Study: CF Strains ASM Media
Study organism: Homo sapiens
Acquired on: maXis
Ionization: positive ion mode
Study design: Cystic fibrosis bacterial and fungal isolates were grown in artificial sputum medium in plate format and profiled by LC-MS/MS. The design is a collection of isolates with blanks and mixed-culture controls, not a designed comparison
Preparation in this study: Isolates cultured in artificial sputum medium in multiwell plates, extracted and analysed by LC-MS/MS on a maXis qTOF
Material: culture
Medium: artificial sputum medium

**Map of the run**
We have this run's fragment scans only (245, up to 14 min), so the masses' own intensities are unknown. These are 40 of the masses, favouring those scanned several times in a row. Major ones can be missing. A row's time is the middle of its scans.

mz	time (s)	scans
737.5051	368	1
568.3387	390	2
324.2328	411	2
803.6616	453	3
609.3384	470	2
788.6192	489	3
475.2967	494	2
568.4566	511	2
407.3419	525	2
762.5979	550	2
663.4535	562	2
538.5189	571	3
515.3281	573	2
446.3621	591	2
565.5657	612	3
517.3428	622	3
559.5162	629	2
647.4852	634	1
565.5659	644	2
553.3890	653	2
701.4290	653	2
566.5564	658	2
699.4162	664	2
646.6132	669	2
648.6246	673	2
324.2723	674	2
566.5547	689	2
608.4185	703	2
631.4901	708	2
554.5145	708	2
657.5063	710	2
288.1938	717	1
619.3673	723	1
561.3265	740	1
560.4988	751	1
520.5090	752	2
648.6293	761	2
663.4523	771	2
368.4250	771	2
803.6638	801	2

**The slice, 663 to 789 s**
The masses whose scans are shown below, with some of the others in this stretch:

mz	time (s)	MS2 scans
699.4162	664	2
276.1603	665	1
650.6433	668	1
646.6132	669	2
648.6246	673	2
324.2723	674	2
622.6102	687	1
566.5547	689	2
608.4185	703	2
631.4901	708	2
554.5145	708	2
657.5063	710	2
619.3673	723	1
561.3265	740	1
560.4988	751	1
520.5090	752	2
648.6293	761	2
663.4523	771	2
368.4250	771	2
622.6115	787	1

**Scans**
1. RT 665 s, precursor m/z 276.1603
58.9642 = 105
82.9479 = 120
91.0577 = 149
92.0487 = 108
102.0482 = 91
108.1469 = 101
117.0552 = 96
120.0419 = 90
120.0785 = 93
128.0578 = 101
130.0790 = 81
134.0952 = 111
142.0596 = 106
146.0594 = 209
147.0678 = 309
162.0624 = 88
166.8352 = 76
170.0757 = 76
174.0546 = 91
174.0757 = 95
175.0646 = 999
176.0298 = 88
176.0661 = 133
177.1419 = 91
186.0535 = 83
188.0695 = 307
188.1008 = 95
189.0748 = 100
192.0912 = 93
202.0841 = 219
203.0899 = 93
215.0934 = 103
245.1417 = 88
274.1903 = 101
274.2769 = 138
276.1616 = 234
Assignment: Ion C16H22NO3+, likely [M+H]+ of C16H21NO3; structure open. Much of the strong signal is not assigned to this ion.

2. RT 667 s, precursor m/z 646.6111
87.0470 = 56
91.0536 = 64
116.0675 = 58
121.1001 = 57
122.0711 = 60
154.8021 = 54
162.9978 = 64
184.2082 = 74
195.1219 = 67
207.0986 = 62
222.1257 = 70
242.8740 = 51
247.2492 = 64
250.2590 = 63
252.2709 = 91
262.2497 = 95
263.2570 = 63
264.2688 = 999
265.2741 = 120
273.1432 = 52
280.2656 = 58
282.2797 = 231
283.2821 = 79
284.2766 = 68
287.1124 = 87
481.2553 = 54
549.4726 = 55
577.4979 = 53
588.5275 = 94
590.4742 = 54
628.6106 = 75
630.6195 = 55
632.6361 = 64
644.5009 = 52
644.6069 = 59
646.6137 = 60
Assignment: Cer 18:1;O2/24:2, C42H79NO3, [M+H]+; ceramide by its class-specific fragments. Double-bond positions are not determined.
Peak assignments:
  m/z 91.0536 C7H7+
  m/z 121.1001 C9H13+
  m/z 264.2688 C18H34N+
  m/z 280.2656 C18H34NO+
  m/z 282.2797 C18H36NO+
  m/z 646.6137 C42H80NO3+ precursor

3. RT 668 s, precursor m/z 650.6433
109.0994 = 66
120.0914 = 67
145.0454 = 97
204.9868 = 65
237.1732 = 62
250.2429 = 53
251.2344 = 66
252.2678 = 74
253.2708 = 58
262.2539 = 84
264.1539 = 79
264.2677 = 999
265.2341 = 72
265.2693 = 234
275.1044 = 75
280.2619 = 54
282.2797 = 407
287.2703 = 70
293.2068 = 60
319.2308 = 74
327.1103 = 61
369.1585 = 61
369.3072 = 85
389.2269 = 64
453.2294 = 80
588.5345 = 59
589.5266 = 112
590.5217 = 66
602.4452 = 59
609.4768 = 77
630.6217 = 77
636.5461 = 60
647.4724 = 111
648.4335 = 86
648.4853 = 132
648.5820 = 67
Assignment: Cer 18:1;O2/24:0, C42H83NO3, [M+H]+; ceramide by its class-specific fragments.
Peak assignments:
  m/z 252.2678 C17H34N+
  m/z 262.2539 C18H32N+
  m/z 264.2677 C18H34N+
  m/z 280.2619 C18H34NO+
  m/z 282.2797 C18H36NO+

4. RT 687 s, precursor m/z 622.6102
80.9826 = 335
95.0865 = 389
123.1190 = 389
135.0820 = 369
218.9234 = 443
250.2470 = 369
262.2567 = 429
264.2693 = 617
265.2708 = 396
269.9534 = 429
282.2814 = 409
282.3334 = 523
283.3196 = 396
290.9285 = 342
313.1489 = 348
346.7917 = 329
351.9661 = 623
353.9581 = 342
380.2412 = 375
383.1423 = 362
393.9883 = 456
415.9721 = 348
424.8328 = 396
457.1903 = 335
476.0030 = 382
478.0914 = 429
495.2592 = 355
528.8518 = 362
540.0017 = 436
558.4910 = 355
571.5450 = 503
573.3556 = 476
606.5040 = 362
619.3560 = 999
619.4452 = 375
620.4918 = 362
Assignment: Level 3: Cer 18:1;O2/22:0 | C40H79NO3 | [M+H]+.
Peak assignments:
  m/z 95.0865 C7H11+
  m/z 264.2693 C18H34N+
  m/z 282.2814 C18H36NO+

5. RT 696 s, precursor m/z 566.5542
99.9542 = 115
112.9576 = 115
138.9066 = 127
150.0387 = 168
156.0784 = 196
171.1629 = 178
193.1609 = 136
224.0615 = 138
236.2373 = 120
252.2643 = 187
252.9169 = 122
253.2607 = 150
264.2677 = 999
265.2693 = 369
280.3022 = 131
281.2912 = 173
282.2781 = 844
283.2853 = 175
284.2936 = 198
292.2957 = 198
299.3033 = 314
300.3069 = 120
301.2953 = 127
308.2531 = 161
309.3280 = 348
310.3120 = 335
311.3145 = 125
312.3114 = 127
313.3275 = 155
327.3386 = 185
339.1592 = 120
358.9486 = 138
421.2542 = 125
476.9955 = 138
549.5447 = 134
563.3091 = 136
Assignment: Lipid: Cer 18:1;O2/18:0 (C36H71NO3, [M+H]+). Double-bond positions are not determined.
Peak assignments:
  m/z 236.2373 C16H30N+
  m/z 264.2677 C18H34N+
  m/z 280.3022 C19H38N+
  m/z 282.2781 C18H36NO+
  m/z 284.2936 C18H38NO+
  m/z 310.3120 C20H40NO+

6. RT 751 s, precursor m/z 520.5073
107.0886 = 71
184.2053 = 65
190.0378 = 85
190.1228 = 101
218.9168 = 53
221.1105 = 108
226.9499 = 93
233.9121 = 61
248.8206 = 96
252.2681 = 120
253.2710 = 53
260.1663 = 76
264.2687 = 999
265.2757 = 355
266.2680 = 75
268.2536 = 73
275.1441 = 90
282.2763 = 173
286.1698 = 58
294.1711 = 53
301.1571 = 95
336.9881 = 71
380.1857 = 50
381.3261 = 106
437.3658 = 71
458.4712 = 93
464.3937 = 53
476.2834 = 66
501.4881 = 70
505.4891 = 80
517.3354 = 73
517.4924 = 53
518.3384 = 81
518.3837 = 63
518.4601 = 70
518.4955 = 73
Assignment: [M+H-H2O]+ of Cer 18:1;O2/16:0, C34H67NO3 (rule-based lipid annotation).
Peak assignments:
  m/z 184.2053 C12H26N+
  m/z 252.2681 C17H34N+
  m/z 264.2687 C18H34N+
  m/z 458.4712 C32H60N+ (loss of C2H6O2)

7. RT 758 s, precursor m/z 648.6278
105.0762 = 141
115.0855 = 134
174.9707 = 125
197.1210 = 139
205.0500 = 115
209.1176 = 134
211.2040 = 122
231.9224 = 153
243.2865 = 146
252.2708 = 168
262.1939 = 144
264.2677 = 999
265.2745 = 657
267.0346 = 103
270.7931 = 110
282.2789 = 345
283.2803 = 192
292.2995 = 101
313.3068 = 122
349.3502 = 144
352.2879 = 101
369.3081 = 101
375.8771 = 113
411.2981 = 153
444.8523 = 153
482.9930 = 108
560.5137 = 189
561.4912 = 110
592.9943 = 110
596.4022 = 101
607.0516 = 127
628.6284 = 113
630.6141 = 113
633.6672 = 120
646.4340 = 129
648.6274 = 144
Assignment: The fragments point to ceramide: Cer 18:1;O2/24:1, C42H81NO3, [M+H]+. Double-bond positions are not determined.
Peak assignments:
  m/z 209.1176 C12H17O3+
  m/z 211.2040 C14H27O+
  m/z 252.2708 C17H34N+
  m/z 264.2677 C18H34N+
  m/z 282.2789 C18H36NO+
  m/z 292.2995 C20H38N+
  m/z 630.6141 C42H80NO2+ (loss of H2O)
  m/z 648.6274 C42H82NO3+ precursor

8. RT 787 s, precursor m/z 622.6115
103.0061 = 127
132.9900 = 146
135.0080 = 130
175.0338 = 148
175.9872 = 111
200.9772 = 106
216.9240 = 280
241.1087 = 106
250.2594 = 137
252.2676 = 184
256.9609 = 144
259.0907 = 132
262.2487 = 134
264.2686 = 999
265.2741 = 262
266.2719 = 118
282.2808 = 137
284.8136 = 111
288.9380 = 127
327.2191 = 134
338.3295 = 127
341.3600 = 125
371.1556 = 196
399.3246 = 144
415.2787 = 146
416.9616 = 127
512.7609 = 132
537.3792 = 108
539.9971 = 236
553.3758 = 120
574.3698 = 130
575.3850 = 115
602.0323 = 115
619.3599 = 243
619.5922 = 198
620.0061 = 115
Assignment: The fragments point to ceramide: Cer 18:1;O2/22:0, C40H79NO3, [M+H]+.
Peak assignments:
  m/z 252.2676 C17H34N+
  m/z 264.2686 C18H34N+
  m/z 282.2808 C18H36NO+

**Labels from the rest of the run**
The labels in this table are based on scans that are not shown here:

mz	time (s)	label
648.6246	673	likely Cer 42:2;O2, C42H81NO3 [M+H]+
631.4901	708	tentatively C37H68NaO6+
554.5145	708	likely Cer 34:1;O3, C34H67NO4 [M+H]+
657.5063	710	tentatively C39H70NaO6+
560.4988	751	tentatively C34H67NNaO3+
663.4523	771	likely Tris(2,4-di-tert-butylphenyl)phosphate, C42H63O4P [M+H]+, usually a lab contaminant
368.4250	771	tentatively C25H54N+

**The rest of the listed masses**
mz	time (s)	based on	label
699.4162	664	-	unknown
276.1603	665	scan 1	probably C16H21NO3 [M+H]+ (the spectrum may be mixed)
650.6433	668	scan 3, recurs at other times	Cer 18:1;O2/24:0, C42H83NO3 [M+H]+ (perhaps background, or a peak's tail)
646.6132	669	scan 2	Cer 18:1;O2/24:2, C42H79NO3 [M+H]+
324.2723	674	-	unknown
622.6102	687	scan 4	Cer 18:1;O2/22:0, C40H79NO3 [M+H]+
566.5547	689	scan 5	Cer 18:1;O2/18:0, C36H71NO3 [M+H]+
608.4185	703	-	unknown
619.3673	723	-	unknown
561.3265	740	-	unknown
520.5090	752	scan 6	Cer 18:1;O2/16:0, C34H67NO3 [M+H-H2O]+
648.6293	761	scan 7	Cer 18:1;O2/24:1, C42H81NO3 [M+H]+
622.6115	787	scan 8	Cer 18:1;O2/22:0, C40H79NO3 [M+H]+